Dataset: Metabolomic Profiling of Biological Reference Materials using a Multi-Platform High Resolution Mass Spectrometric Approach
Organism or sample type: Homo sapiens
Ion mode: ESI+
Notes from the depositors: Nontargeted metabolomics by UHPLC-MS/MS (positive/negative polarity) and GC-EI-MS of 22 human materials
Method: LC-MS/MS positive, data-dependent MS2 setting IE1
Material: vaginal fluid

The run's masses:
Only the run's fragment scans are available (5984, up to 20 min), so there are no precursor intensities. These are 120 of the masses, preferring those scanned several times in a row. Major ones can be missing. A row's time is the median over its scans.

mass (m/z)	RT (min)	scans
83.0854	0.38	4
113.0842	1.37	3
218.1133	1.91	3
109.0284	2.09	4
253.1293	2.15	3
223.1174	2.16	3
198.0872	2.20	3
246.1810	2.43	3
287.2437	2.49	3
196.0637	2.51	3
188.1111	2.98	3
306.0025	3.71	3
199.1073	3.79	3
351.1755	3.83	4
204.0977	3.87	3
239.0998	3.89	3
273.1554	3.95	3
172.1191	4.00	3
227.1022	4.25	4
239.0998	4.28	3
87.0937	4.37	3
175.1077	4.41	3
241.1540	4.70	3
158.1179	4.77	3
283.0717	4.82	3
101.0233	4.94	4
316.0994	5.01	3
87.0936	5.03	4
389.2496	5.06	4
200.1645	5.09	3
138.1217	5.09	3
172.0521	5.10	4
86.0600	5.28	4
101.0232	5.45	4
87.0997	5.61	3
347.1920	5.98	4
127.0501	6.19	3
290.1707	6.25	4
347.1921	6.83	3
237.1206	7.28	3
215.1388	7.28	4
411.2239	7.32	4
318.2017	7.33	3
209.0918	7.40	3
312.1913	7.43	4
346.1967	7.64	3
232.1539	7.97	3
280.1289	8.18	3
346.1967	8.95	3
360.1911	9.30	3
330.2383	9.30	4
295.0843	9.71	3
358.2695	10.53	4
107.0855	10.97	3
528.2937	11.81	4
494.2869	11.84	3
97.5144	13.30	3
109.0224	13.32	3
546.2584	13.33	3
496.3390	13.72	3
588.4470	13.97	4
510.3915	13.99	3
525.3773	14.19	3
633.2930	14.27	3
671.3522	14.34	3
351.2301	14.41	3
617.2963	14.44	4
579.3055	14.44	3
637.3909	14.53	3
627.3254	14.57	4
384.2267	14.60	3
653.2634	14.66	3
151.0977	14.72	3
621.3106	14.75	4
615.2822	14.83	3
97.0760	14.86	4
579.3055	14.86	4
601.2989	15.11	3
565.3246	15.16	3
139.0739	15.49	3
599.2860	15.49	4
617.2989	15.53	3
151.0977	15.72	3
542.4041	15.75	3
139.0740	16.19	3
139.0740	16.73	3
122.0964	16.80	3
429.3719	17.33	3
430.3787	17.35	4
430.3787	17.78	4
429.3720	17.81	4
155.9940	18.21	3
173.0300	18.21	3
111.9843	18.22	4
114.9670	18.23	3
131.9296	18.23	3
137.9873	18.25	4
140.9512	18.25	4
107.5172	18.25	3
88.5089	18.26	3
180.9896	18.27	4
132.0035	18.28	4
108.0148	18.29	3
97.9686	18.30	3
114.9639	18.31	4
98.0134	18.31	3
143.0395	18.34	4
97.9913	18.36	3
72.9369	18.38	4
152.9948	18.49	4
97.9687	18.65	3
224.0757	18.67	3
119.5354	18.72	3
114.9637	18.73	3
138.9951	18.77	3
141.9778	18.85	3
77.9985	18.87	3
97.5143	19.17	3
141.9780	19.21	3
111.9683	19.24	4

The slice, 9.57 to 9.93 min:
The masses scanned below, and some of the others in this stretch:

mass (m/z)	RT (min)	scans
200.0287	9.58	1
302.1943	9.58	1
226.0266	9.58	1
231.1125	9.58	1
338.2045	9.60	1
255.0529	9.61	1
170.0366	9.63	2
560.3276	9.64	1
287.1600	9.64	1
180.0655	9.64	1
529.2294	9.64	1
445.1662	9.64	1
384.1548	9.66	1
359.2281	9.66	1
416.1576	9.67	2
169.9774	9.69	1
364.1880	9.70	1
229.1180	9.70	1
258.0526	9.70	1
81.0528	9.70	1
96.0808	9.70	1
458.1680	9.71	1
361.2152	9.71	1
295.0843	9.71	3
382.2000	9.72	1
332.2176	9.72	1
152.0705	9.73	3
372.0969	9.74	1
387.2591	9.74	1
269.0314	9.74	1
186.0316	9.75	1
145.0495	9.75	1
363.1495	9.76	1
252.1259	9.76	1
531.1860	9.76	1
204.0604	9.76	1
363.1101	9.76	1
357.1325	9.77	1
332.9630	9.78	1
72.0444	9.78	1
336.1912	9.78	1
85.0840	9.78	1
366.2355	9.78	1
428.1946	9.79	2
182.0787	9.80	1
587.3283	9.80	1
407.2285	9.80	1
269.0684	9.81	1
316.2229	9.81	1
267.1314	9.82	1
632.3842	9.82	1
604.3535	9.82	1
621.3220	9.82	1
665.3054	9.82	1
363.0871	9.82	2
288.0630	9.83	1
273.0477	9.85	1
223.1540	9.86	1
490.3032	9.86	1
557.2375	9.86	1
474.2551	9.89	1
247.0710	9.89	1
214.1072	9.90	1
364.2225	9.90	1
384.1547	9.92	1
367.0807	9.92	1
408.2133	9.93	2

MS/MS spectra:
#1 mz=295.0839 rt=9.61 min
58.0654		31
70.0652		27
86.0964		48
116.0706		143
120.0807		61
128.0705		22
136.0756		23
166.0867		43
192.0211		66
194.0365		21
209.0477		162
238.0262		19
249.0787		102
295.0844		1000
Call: Ion C14H16ClN2O3+, likely [M+H]+ of C14H15ClN2O3; structure open. (p = 0.74). Likely class: Carboxylic acids and derivatives.
Assigned peaks:
- 58.0654 C3H8N+
- 70.0652 C4H8N+
- 86.0964 C5H12N+
- 116.0706 C5H10NO2+
- 120.0807 C8H10N+
- 128.0705 C6H10NO2+
- 136.0756 C8H10NO+
- 166.0867 C9H12NO2+
- 192.0211 C10H7ClNO+
- 194.0365 C10H9ClNO+
- 209.0477 C10H10ClN2O+ loss of C4H6O2
- 238.0262 C11H9ClNO3+ loss of C3H7N
- 249.0787 C13H14ClN2O+ loss of CH2O2
- 295.0844 precursor

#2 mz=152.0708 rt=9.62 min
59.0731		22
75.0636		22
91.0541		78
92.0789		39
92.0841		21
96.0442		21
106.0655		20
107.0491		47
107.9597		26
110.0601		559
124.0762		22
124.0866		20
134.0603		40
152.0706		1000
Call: The ion is C8H10NO2+. (p = 1.00).
Assigned peaks:
- 91.0541 C7H7+ loss of CH3NO2
- 107.0491 C7H7O+ loss of CH3NO
- 110.0601 C6H8NO+ loss of C2H2O
- 134.0603 C8H8NO+ loss of H2O
- 152.0706 precursor

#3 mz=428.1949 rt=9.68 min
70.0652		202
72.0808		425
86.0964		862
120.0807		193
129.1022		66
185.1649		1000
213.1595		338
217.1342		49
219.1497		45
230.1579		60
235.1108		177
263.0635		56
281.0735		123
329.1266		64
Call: Ion C20H31ClN3O5+, likely [M+H]+ of C20H30ClN3O5; structure open. (p = 0.76).
Assigned peaks:
- 70.0652 C4H8N+
- 72.0808 C4H10N+
- 86.0964 C5H12N+
- 120.0807 C8H10N+
- 129.1022 C6H13N2O+
- 185.1649 C10H21N2O+
- 213.1595 C11H21N2O2+
- 217.1342 C13H17N2O+
- 219.1497 C13H19N2O+
- 235.1108 C17H15O+
- 281.0735 C18H14ClO+
- 329.1266 C15H22ClN2O4+ loss of C5H9NO

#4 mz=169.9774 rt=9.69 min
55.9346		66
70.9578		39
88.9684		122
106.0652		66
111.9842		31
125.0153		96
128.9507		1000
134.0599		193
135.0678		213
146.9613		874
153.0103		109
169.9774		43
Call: Reads as inorganic or metal-containing ion. (p = 0.80)

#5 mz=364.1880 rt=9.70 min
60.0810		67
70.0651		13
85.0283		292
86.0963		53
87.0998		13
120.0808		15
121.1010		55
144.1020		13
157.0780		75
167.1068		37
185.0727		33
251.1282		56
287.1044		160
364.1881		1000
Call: By mass alone: 167.1068 C10H15O2+, 121.1010 C9H13+, 86.0963 C5H12N+, 85.0283 C4H5O2+, 60.0810 C3H10N+. Commonly read as 86.0963 (leucine or isoleucine immonium), 85.0283 (the acylcarnitine marker), though other structures fit. Ranked ion formulas (unconfirmed): C16H31NO6P+, score 0.09.

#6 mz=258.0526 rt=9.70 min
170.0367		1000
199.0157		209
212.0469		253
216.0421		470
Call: Ion C11H13ClNO4+, likely [M+H]+ of C11H12ClNO4; structure open. (p = 0.94). Likely class: Carboxylic acids and derivatives.
Assigned peaks:
- 170.0367 C8H9ClNO+ loss of C3H4O3
- 199.0157 C9H8ClO3+ loss of C2H5NO
- 212.0469 C10H11ClNO2+ loss of CH2O2
- 216.0421 C9H11ClNO3+ loss of C2H2O
Chance of each structure for C11H12ClNO4 [M+H]+:
- 2-acetamido-3-(3-chloro-4-hydroxyphenyl)propanoic acid, CC(=O)NC(Cc1ccc(O)c(Cl)c1)C(=O)O (in silico), p=21%
- not listed, p=79%

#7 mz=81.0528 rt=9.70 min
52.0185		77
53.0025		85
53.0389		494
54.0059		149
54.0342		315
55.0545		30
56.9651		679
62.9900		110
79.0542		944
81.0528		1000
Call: Unknown.

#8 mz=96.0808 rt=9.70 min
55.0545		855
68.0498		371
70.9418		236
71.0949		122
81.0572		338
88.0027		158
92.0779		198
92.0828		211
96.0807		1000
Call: The ion is C6H10N+. A better scan would help confirm this. (p = 0.93).
Assigned peaks:
- 55.0545 C4H7+ loss of C2H3N
- 68.0498 C4H6N+ loss of C2H4
- 96.0807 precursor

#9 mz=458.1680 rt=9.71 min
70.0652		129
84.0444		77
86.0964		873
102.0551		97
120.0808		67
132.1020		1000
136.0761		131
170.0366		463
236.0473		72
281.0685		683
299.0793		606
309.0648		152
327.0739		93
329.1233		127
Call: Ion formula probably C20H29ClN3O7+. (p = 0.59).
Assigned peaks:
- 70.0652 C4H8N+
- 84.0444 C4H6NO+
- 86.0964 C5H12N+
- 102.0551 C4H8NO2+
- 120.0808 C8H10N+
- 132.1020 C6H14NO2+
- 136.0761 C8H10NO+
- 170.0366 C8H9ClNO+
- 236.0473 C12H11ClNO2+
- 281.0685 C13H14ClN2O3+
- 299.0793 C13H16ClN2O4+
- 327.0739 C14H16ClN2O5+

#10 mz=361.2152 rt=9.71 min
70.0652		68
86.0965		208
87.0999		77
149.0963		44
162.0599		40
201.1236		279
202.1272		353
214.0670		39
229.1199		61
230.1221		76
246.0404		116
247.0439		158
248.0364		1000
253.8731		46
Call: By mass alone: 86.0965 C5H12N+, 70.0652 C4H8N+. Commonly read as 86.0965 (leucine or isoleucine immonium), though other structures fit.

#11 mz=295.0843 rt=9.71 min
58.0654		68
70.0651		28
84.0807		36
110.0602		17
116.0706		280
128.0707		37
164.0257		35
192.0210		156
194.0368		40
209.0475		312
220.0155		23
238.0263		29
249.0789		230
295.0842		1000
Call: Ion C14H16ClN2O3+, likely [M+H]+ of C14H15ClN2O3; structure open. (p = 0.74). Likely class: Carboxylic acids and derivatives.
Assigned peaks:
- 58.0654 C3H8N+
- 70.0651 C4H8N+
- 84.0807 C5H10N+
- 110.0602 C6H8NO+
- 116.0706 C5H10NO2+
- 128.0707 C6H10NO2+
- 164.0257 C9H7ClN+
- 192.0210 C10H7ClNO+
- 194.0368 C10H9ClNO+
- 209.0475 C10H10ClN2O+ loss of C4H6O2
- 220.0155 C11H7ClNO2+ loss of C3H9NO
- 238.0263 C11H9ClNO3+ loss of C3H7N
- 249.0789 C13H14ClN2O+ loss of CH2O2
- 295.0842 precursor

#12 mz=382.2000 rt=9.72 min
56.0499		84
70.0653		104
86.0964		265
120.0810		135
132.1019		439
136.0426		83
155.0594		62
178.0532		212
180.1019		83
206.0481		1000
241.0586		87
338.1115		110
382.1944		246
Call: By mass alone: 132.1019 C6H14NO2+, 120.0810 C8H10N+, 86.0964 C5H12N+, 70.0653 C4H8N+, 56.0499 C3H6N+. Commonly read as 86.0964 (leucine or isoleucine immonium), though other structures fit.

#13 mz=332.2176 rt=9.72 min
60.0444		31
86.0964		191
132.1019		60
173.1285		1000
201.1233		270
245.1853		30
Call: Ion C15H30N3O5+, likely [M+H]+ of C15H29N3O5; structure open. (p = 1.00). Likely class: Carboxylic acids and derivatives.
Assigned peaks:
- 86.0964 C5H12N+
- 132.1019 C6H14NO2+
- 173.1285 C8H17N2O2+
- 201.1233 C9H17N2O3+
Chance of each structure for C15H29N3O5 [M+H]+:
- Ser-Ile-Ile, CCC(C)C(NC(=O)C(NC(=O)C(N)CO)C(C)CC)C(=O)O, p=16%
- Ser-Ile-Leu, CCC(C)C(NC(=O)C(N)CO)C(=O)NC(CC(C)C)C(=O)O, p=10%
- Ser-Leu-Leu, CC(C)CC(NC(=O)C(CC(C)C)NC(=O)C(N)CO)C(=O)O, p=4%
- Ser-Leu-Ile, CCC(C)C(NC(=O)C(CC(C)C)NC(=O)C(N)CO)C(=O)O, p=4%
- not listed, p=66%

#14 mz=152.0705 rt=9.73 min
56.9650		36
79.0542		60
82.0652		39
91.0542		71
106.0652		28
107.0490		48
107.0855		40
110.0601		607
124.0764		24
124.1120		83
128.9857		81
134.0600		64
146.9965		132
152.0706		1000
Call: The ion is C8H10NO2+. (p = 1.00).
Assigned peaks:
- 79.0542 C6H7+ loss of C2H3NO2
- 82.0652 C5H8N+ loss of C3H2O2
- 91.0542 C7H7+ loss of CH3NO2
- 106.0652 C7H8N+ loss of CH2O2
- 107.0490 C7H7O+ loss of CH3NO
- 110.0601 C6H8NO+ loss of C2H2O
- 124.0764 C7H10NO+ loss of CO
- 134.0600 C8H8NO+ loss of H2O
- 152.0706 precursor
Chance of each structure for C8H9NO2 [M+H]+:
- Acetaminophen, CC(=O)Nc1ccc(O)cc1, p=36%
- 1,2,3,6-Tetrahydrophthalimide, O=C1NC(=O)C2CC=CCC12, p=4%
- not listed, p=60%

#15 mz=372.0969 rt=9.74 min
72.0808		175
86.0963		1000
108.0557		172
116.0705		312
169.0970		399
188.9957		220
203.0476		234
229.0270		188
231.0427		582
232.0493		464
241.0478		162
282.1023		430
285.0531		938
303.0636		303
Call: Ranked ion formulas (unconfirmed): C13H18N5O6S+, score 0.61. Top candidate: [M+H]+ of C13H17N5O6S. Assuming C13H18N5O6S+: peaks explained: 303.0636 C11H15N2O6S+, 285.0531 C11H13N2O5S+, 282.1023 C11H16N5O2S+, 232.0493 C6H10N5O3S+, 231.0427 C8H11N2O4S+, 229.0270 C8H9N2O4S+, 188.9957 C5H5N2O4S+, 169.0970 C8H13N2O2+, 116.0705 C5H10NO2+, 108.0557 C5H6N3+, 86.0963 C5H12N+, 72.0808 C4H10N+.

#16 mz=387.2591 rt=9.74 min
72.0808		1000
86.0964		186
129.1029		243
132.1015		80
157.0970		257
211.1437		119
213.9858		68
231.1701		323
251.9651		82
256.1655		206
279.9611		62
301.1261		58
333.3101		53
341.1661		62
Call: Ion C18H35N4O5+, likely [M+H]+ of C18H34N4O5; structure open. (p = 0.95). Likely class: Polypeptides.
Assigned peaks:
- 72.0808 C4H10N+
- 86.0964 C5H12N+
- 129.1029 C6H13N2O+
- 132.1015 C6H14NO2+
- 157.0970 C7H13N2O2+
- 211.1437 C11H19N2O2+
- 231.1701 C11H23N2O3+
- 256.1655 C12H22N3O3+
Chance of each structure for C18H34N4O5 [M+H]+:
- CCC(C)C(NC(=O)C(NC(=O)C(NC(=O)CN)C(C)C)C(C)C)C(=O)O (in silico), p=8%
- CC(C)CC(NC(=O)C(NC(=O)C(NC(=O)CN)C(C)C)C(C)C)C(=O)O (in silico), p=3%
- not listed, p=89%

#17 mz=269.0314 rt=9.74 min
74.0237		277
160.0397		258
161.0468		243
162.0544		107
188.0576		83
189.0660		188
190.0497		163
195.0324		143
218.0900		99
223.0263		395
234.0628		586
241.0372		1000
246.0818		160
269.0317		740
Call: The ion is C11H10ClN2O4+. (p = 0.99).
Assigned peaks:
- 74.0237 C2H4NO2+
- 160.0397 C9H6NO2+
- 162.0544 C9H8NO2+
- 189.0660 C10H9N2O2+ loss of CHClO2
- 190.0497 C10H8NO3+ loss of CH2ClNO
- 195.0324 C9H8ClN2O+ loss of C2H2O3
- 223.0263 C10H8ClN2O2+ loss of CH2O2
- 234.0628 C11H10N2O4+•
- 241.0372 C10H10ClN2O3+ loss of CO
- 269.0317 precursor

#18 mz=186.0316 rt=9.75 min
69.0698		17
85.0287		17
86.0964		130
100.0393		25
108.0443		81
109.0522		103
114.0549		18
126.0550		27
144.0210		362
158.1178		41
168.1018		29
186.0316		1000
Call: Ion C8H9ClNO2+, likely [M+H]+ of C8H8ClNO2; structure open. (p = 0.95).
Assigned peaks:
- 69.0698 C5H9+
- 85.0287 C4H5O2+
- 100.0393 C4H6NO2+ loss of C4H3Cl
- 108.0443 C6H6NO+ loss of C2H3ClO
- 109.0522 C6H7NO+•
- 114.0549 C5H8NO2+ loss of C3HCl
- 126.0550 C6H8NO2+ loss of C2HCl
- 144.0210 C6H7ClNO+ loss of C2H2O
- 186.0316 precursor
Chance of each structure for C8H8ClNO2 [M+H]+:
- N-(3-chloro-4-hydroxyphenyl)acetamide, CC(=O)Nc1ccc(O)c(Cl)c1, p=40%
- not listed, p=60%

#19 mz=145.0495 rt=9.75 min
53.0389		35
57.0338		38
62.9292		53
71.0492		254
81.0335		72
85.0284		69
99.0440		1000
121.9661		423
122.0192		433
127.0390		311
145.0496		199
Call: The ion is C6H9O4+. (p = 1.00).
Assigned peaks:
- 71.0492 C4H7O+ loss of C2H2O3
- 81.0335 C5H5O+ loss of CH2O2 + H2O
- 85.0284 C4H5O2+ loss of C2H4O2
- 99.0440 C5H7O2+ loss of CH2O2
- 127.0390 C6H7O3+ loss of H2O
- 145.0496 precursor

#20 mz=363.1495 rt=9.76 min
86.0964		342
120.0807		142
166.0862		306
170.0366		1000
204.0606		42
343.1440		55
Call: By mass alone: 120.0807 C8H10N+, 86.0964 C5H12N+. Commonly read as 86.0964 (leucine or isoleucine immonium), though other structures fit. Ranked ion formulas (unconfirmed): C15H28N2O4PS+, score 0.19.

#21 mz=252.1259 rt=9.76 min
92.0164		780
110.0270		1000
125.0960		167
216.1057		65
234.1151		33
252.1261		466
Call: Ranked ion formulas (unconfirmed): C10H22NO4S+, score 0.88. Top candidate: [M+H]+ of C10H21NO4S. Assuming C10H22NO4S+: fragment formulas: 216.1057 C10H18NO2S+, 125.0960 C8H13O+, 110.0270 C2H8NO2S+, 92.0164 C2H6NOS+.

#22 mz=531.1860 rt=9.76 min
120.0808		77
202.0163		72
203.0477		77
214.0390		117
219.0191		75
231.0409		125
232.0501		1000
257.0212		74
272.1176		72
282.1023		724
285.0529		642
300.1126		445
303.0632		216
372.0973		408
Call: By mass alone: 120.0808 C8H10N+.

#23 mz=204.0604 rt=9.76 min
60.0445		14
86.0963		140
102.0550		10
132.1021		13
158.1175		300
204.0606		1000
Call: Not annotated.

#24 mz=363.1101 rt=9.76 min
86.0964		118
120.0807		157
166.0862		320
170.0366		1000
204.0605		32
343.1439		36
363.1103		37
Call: Ion C18H20ClN2O4+, likely [M+H]+ of C18H19ClN2O4; structure open. (p = 0.98). Likely class: Carboxylic acids and derivatives.
Assigned peaks:
- 86.0964 C5H12N+
- 120.0807 C8H10N+
- 166.0862 C9H12NO2+
- 170.0366 C8H9ClNO+
- 363.1103 precursor
Chance of each structure for C18H19ClN2O4 [M+H]+:
- NC(Cc1ccc(O)c(Cl)c1)C(=O)NC(Cc1ccccc1)C(=O)O (in silico), p=25%
- not listed, p=75%

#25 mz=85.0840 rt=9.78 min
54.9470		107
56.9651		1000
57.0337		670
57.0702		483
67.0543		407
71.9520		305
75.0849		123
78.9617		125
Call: Ion formula probably C5H10N+. The selected precursor is its M+1 isotope peak.

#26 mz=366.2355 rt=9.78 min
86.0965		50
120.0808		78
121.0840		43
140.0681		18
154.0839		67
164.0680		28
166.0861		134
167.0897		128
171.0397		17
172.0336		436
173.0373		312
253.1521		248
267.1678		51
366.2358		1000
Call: Ion C17H33N3NaO4+, likely [M+Na]+ of C17H33N3O4; structure open. This ion alone may not settle the call. (p = 0.81).
Assigned peaks:
- 86.0965 C5H12N+
- 120.0808 C8H10N+
- 140.0681 C5H11NNaO2+
- 154.0839 C6H13NNaO2+
- 164.0680 C7H11NNaO2+
- 166.0861 C9H12NO2+
- 172.0336 C3H7N3NaO4+
- 253.1521 C11H22N2NaO3+
- 267.1678 C12H24N2NaO3+ loss of C5H9NO
- 366.2358 precursor

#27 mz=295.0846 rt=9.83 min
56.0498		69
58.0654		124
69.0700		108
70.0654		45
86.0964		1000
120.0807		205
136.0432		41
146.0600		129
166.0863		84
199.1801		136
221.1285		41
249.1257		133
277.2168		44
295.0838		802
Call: The ion is C14H16ClN2O3+. (p = 0.91). Likely class: Carboxylic acids and derivatives. A better scan would help confirm this.
Assigned peaks:
- 56.0498 C3H6N+
- 58.0654 C3H8N+
- 69.0700 C5H9+
- 70.0654 C4H8N+
- 86.0964 C5H12N+
- 120.0807 C8H10N+
- 146.0600 C9H8NO+
- 166.0863 C9H12NO2+
- 295.0838 precursor

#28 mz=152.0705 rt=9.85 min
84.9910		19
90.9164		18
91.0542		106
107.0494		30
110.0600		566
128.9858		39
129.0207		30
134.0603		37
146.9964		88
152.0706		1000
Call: The ion is C8H10NO2+. (p = 1.00).
Assigned peaks:
- 91.0542 C7H7+ loss of CH3NO2
- 107.0494 C7H7O+ loss of CH3NO
- 110.0600 C6H8NO+ loss of C2H2O
- 134.0603 C8H8NO+ loss of H2O
- 152.0706 precursor

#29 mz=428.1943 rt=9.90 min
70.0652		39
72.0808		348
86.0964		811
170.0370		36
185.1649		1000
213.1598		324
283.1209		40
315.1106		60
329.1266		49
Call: Ion C20H31ClN3O5+, likely [M+H]+ of C20H30ClN3O5; structure open. (p = 0.78).
Assigned peaks:
- 72.0808 C4H10N+
- 86.0964 C5H12N+
- 185.1649 C10H21N2O+
- 213.1598 C11H21N2O2+
- 315.1106 C14H20ClN2O4+
- 329.1266 C15H22ClN2O4+ loss of C5H9NO

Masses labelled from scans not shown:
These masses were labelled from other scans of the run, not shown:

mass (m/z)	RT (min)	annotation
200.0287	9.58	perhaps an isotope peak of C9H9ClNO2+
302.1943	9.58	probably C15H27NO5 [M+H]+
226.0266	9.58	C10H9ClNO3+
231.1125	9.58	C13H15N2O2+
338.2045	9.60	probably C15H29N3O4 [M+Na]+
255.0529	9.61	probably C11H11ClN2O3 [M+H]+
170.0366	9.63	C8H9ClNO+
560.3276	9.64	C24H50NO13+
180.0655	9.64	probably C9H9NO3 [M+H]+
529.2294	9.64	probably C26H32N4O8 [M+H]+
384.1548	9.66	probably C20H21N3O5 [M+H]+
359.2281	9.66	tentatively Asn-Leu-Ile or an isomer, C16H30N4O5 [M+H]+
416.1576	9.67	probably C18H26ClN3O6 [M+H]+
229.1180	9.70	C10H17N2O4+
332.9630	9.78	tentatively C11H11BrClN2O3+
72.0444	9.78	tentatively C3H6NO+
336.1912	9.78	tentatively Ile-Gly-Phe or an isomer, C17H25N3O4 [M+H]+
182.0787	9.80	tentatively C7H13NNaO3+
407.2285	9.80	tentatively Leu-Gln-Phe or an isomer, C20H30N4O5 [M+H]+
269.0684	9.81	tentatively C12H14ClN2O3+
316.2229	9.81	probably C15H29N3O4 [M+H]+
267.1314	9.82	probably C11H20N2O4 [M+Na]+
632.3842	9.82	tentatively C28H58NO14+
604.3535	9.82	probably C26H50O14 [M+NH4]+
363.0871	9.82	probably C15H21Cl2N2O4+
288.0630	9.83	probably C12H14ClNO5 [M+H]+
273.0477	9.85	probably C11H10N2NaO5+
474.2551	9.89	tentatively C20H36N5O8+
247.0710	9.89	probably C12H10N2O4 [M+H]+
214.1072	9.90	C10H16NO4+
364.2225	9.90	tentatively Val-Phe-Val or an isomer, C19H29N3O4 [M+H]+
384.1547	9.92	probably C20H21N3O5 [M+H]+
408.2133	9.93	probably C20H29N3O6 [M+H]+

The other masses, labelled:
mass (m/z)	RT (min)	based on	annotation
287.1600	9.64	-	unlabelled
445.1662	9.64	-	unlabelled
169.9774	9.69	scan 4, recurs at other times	probably an inorganic or metal-containing ion (perhaps background, or a peak's tail)
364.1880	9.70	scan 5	unlabelled
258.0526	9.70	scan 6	probably C11H12ClNO4 [M+H]+
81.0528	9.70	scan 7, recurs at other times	unlabelled (perhaps background, or a peak's tail)
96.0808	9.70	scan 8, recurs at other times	probably C6H10N+ (perhaps background, or a peak's tail)
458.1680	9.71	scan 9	tentatively C20H29ClN3O7+
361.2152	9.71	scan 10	unlabelled
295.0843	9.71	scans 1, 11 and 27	probably C14H15ClN2O3 [M+H]+
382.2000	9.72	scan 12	unlabelled
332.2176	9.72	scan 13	probably C15H29N3O5 [M+H]+
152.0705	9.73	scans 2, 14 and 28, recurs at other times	C8H10NO2+ (perhaps background, or a peak's tail)
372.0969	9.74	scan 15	unlabelled
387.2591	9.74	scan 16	probably C18H34N4O5 [M+H]+
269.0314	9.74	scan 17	C11H10ClN2O4+
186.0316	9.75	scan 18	probably C8H8ClNO2 [M+H]+
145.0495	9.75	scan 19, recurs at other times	C6H9O4+ (perhaps background, or a peak's tail)
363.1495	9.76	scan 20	unlabelled
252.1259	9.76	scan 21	unlabelled
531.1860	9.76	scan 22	unlabelled
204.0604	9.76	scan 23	unlabelled
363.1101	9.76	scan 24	probably C18H19ClN2O4 [M+H]+
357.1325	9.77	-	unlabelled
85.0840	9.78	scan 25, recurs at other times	perhaps an isotope peak of C5H10N+ (perhaps background, or a peak's tail)
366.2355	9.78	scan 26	probably C17H33N3O4 [M+Na]+
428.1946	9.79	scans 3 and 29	probably C20H30ClN3O5 [M+H]+
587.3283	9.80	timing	probably [M+H]+ of the molecule that gives 604.3535 (C26H50O14)
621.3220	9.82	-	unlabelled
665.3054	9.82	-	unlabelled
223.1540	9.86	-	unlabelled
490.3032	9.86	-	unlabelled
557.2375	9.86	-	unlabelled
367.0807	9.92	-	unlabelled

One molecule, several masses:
- At 9.82 min, 2 masses probably come from one molecule, C26H50O14: 604.3535 [M+NH4]+ and 587.3283 [M+H]+.